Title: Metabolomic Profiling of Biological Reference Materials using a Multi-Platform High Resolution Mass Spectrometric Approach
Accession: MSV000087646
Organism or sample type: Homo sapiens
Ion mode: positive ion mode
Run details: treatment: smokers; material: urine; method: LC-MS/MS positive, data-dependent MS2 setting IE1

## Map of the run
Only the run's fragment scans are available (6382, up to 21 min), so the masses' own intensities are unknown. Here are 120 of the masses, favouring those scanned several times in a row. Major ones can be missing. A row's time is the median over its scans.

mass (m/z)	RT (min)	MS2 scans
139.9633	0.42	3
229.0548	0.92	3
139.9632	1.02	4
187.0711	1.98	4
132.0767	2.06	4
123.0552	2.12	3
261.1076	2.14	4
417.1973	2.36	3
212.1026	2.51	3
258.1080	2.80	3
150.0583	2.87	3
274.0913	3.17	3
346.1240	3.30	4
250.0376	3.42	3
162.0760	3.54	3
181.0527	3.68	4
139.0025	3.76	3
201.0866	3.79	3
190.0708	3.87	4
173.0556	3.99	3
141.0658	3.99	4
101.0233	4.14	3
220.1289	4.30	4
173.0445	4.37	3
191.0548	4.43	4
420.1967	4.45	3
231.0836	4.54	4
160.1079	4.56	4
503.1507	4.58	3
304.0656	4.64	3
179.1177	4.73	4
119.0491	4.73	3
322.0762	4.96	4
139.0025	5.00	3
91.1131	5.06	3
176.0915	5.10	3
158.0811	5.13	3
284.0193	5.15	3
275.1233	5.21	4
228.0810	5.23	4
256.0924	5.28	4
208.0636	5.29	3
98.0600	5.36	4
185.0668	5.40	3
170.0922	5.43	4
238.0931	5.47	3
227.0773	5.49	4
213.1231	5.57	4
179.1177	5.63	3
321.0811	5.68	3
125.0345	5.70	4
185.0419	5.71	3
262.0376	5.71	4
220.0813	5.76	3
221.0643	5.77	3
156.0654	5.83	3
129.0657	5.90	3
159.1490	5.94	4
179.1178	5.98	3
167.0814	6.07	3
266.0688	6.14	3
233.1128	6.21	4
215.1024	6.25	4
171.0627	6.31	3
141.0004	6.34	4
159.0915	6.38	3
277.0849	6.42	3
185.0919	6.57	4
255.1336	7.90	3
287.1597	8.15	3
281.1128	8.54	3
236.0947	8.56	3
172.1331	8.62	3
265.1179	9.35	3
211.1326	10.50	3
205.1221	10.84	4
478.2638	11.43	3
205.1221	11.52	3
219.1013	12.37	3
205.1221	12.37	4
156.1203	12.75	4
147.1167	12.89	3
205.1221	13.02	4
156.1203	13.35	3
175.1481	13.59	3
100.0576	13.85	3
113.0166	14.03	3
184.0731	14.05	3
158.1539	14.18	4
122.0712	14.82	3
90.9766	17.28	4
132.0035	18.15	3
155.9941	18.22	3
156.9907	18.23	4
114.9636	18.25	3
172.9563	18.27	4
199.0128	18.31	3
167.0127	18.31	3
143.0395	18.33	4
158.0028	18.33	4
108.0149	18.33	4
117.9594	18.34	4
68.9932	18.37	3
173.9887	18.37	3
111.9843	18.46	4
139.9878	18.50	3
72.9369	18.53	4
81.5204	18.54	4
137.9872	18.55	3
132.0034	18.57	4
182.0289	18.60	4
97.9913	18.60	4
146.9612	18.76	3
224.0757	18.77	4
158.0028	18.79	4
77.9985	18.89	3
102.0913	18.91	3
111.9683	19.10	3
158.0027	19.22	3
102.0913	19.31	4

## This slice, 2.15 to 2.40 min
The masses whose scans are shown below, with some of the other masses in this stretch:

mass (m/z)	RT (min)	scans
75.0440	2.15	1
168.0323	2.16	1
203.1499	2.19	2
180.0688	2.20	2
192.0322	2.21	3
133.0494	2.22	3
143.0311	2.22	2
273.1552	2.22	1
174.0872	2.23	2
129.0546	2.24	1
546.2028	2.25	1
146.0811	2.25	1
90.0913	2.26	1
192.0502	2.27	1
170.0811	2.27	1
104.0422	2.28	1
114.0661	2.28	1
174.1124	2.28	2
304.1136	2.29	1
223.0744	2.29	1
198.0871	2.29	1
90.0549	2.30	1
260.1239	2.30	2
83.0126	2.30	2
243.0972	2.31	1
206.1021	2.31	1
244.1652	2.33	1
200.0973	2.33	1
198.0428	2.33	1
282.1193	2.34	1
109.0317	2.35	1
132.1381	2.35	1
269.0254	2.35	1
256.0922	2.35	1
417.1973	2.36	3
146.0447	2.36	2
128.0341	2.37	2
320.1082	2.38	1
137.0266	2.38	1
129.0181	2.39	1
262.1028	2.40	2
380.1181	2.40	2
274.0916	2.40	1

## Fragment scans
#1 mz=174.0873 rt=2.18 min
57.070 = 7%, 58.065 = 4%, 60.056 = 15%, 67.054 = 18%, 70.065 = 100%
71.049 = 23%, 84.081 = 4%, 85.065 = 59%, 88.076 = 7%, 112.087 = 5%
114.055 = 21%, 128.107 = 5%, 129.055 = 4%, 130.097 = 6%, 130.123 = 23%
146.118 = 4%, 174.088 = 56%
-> Likely formula C6H11N3O3 ([M+H]+, ion C6H12N3O3+).
Possible structures for C6H11N3O3 [M+H]+ (probability):
- 2-oxoarginine, N=C(N)NCCCC(=O)C(=O)O, p=0.38
- 5-(hydrazinylmethylideneamino)-2-oxopentanoic acid, NN=CNCCCC(=O)C(=O)O, p=0.06
- not listed, p=0.56
Peaks:
- 174.088 C6H12N3O3+ precursor
- 130.097 C5H12N3O+
- 114.055 C5H8NO2+
- 112.087 C5H10N3+
- 88.076 C4H10NO+
- 85.065 C5H9O+
- 84.081 C5H10N+
- 71.049 C4H7O+
- 70.065 C4H8N+
- 67.054 C5H7+
- 57.070 C4H9+

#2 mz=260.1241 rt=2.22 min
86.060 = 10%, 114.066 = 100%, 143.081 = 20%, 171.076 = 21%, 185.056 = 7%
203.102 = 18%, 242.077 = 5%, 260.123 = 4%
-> Likely formula C10H17N3O5 ([M+H]+, ion C10H18N3O5+).
Peaks:
- 260.123 C10H18N3O5+ precursor
- 203.102 C8H15N2O4+
- 185.056 C7H9N2O4+
- 171.076 C7H11N2O3+
- 143.081 C6H11N2O2+
- 114.066 C4H8N3O+
- 86.060 C4H8NO+

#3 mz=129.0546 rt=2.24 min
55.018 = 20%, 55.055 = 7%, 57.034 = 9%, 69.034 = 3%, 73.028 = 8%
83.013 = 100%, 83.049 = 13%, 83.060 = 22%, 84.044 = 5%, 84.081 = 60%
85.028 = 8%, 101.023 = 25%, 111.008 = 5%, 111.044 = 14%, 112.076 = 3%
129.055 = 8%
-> Precursor loses H2O to 111.044, C2H4 to 101.023, CH2O2 to 83.049, C2H6O to 83.013. Small ions: 111.044 C6H7O2+, 101.023 C4H5O3+, 85.028 C4H5O2+, 83.060 C4H7N2+, 83.049 C5H7O+, 83.013 C4H3O2+, 73.028 C3H5O2+, 57.034 C3H5O+, 55.055 C4H7+, 55.018 C3H3O+.

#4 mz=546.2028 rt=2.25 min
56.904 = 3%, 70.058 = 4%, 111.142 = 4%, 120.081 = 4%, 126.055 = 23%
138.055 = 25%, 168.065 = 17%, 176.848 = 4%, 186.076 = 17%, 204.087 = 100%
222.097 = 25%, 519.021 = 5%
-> Tentatively beta-Galp-(1->4)-Glcp-(1->3)-GalpNAc, CC(=O)NC1C(O)OC(CO)C(O)C1OC1OC(CO)C(OC2OC(CO)C(O)C(O)C2O)C(O)C1O or a related isomer (C20H35NO16, [M+H]+).
Peaks:
- 222.097 C8H16NO6+
- 204.087 C8H14NO5+
- 186.076 C8H12NO4+
- 168.065 C8H10NO3+
- 138.055 C7H8NO2+
- 126.055 C6H8NO2+

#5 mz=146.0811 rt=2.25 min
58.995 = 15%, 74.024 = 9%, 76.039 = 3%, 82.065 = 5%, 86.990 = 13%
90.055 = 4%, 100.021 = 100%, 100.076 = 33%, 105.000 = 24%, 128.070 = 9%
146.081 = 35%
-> Best ion formula, uncertain: C6H12NO3+. Much of the strong signal is not assigned to this ion.

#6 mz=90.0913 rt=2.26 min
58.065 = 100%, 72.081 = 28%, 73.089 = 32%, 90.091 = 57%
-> Likely formula C4H11NO ([M+H]+, ion C4H12NO+).
Possible structures for C4H11NO [M+H]+ (probability):
- Diethylhydroxylamine, CCN(O)CC, p=0.23
- not listed, p=0.77
Peaks:
- 90.091 C4H12NO+ precursor
- 72.081 C4H10N+
- 58.065 C3H8N+

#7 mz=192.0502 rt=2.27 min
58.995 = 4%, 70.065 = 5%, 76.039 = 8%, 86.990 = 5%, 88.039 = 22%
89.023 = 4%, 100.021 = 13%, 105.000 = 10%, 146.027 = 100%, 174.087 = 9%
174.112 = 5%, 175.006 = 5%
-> Likely formula C6H9NO6 ([M+H]+, ion C6H10NO6+). Much of the strong signal is not assigned to this ion.

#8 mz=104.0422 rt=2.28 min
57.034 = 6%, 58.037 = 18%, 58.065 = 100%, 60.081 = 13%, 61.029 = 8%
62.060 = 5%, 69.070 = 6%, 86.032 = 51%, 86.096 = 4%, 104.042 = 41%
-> Best ion formula, uncertain: C4H7O3+. The selected precursor is its M+1 isotope peak.

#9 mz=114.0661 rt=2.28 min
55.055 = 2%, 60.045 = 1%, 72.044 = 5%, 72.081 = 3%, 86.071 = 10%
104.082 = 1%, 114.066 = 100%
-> Composition C4H8N3O+; not identified further.
Peaks:
- 114.066 C4H8N3O+ precursor
- 86.071 C3H8N3+
- 72.044 C3H6NO+
- 60.045 C2H6NO+

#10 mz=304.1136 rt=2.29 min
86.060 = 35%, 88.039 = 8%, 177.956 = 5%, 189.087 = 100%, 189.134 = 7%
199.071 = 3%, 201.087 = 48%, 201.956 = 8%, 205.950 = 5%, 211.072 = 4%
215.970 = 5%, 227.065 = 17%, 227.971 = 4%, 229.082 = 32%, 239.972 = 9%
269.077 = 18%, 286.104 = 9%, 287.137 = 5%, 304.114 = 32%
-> Likely formula C11H17N3O7 ([M+H]+, ion C11H18N3O7+).
Possible structures for C11H17N3O7 [M+H]+ (probability):
- NC(CC(=O)O)C(=O)N1CCC(O)C1C(=O)NCC(=O)O (in silico), p=0.09
- NC(CC(=O)O)C(=O)NCC(=O)N1CC(O)CC1C(=O)O (in silico), p=0.04
- not listed, p=0.87
Peaks:
- 304.114 C11H18N3O7+ precursor
- 286.104 C11H16N3O6+
- 269.077 C11H13N2O6+
- 229.082 C9H13N2O5+
- 227.065 C9H11N2O5+
- 211.072 C9H11N2O4+
- 201.087 C8H13N2O4+
- 189.087 C7H13N2O4+
- 88.039 C3H6NO2+
- 86.060 C4H8NO+

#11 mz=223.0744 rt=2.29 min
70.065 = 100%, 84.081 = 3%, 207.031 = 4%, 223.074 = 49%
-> Likely formula C7H14N2O4S ([M+H]+, ion C7H15N2O4S+).
Possible structures for C7H14N2O4S [M+H]+ (probability):
- 2-(pyrrolidine-2-carbonylamino)ethanesulfonic acid, O=C(NCCS(=O)(=O)O)C1CCCN1, p=0.44
- not listed, p=0.56
Peaks:
- 223.074 C7H15N2O4S+ precursor
- 70.065 C4H8N+

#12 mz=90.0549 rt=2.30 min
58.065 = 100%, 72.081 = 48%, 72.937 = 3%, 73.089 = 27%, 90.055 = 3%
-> Composition C3H8NO2+; not identified further.

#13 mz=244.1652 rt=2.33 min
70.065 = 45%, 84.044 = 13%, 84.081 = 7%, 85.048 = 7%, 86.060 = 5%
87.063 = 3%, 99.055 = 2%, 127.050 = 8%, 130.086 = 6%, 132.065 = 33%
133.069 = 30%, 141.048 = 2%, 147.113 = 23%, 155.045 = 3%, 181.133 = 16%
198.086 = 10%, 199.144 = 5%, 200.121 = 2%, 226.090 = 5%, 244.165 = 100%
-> Likely formula C11H21N3O3 ([M+H]+, ion C11H22N3O3+). Class: Carboxylic acids and derivatives.
Possible structures for C11H21N3O3 [M+H]+ (probability):
- N6-Prolyl-Lysine, NC(CCCCNC(=O)C1CCCN1)C(=O)O, p=0.49
- prolyllysine, NCCCCC(NC(=O)C1CCCN1)C(=O)O, p=0.07
- not listed, p=0.44
Peaks:
- 244.165 C11H22N3O3+ precursor
- 199.144 C10H19N2O2+
- 181.133 C10H17N2O+
- 147.113 C6H15N2O2+
- 132.065 C5H10NO3+
- 130.086 C6H12NO2+
- 127.050 C5H7N2O2+
- 86.060 C4H8NO+
- 84.081 C5H10N+
- 84.044 C4H6NO+
- 70.065 C4H8N+

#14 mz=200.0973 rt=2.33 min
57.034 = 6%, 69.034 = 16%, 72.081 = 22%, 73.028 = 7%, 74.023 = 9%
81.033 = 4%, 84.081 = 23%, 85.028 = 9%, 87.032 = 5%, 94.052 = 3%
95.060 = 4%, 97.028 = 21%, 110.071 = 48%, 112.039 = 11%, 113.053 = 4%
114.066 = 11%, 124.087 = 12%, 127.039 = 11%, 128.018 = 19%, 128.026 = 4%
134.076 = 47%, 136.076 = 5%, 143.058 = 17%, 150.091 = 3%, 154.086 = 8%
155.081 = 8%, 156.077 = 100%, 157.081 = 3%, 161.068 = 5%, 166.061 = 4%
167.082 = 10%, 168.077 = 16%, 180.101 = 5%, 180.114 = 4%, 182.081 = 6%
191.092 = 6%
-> Small ions: 124.087 C6H10N3+, 110.071 C5H8N3+. Commonly read as 110.071 (histidine immonium), though other structures fit.

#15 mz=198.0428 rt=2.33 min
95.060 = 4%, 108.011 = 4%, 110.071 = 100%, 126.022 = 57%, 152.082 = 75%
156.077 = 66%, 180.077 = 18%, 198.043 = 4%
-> Small ions: 110.071 C5H8N3+. Commonly read as 110.071 (histidine immonium), though other structures fit.

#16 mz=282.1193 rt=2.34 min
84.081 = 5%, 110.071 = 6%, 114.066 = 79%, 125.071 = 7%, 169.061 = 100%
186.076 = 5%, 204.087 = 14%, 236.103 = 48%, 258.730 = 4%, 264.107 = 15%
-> Best ion formula, uncertain: C10H20NO8+. This scan alone may not settle the call.

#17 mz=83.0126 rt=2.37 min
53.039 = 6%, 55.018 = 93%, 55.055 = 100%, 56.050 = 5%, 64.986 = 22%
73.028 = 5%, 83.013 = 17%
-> Composition C4H3O2+; not identified further.

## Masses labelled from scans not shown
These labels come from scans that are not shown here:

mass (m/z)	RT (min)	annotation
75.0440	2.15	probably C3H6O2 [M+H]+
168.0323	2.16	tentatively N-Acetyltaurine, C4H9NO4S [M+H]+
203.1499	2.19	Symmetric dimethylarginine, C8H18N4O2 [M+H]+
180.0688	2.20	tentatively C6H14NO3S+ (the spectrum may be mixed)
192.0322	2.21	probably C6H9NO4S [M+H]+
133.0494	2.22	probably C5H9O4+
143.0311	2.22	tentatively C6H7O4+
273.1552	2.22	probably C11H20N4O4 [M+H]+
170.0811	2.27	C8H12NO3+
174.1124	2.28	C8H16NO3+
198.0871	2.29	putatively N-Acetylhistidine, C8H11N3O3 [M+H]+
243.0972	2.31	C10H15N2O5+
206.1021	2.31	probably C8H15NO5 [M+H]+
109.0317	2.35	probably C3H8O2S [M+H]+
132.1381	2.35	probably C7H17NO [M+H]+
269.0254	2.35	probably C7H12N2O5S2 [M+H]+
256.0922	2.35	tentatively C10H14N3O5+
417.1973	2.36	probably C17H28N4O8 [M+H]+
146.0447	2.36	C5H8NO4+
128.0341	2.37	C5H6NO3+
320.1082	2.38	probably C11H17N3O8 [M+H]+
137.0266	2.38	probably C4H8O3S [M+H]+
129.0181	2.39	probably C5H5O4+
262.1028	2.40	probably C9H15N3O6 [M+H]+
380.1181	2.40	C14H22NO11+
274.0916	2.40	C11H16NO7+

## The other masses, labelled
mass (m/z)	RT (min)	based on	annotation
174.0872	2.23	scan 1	probably C6H11N3O3 [M+H]+
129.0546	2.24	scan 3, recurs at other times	not assigned (perhaps background, or a peak's tail)
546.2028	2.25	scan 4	tentatively beta-Galp-(1->4)-Glcp-(1->3)-GalpNAc or an isomer, C20H35NO16 [M+H]+
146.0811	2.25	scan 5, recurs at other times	tentatively C6H12NO3+ (the spectrum may be mixed) (perhaps background, or a peak's tail)
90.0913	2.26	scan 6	probably C4H11NO [M+H]+
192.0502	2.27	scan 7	probably C6H9NO6 [M+H]+ (the spectrum may be mixed)
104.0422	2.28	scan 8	perhaps an isotope peak of C4H7O3+
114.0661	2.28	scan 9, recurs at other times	C4H8N3O+ (perhaps background, or a peak's tail)
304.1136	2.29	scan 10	probably C11H17N3O7 [M+H]+
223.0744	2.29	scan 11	probably C7H14N2O4S [M+H]+
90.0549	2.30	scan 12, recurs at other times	probably C3H8NO2+ (perhaps background, or a peak's tail)
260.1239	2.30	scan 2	probably C10H17N3O5 [M+H]+
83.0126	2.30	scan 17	probably C4H3O2+
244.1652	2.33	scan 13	probably C11H21N3O3 [M+H]+
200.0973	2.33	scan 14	not assigned
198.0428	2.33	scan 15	not assigned
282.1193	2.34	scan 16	tentatively C10H20NO8+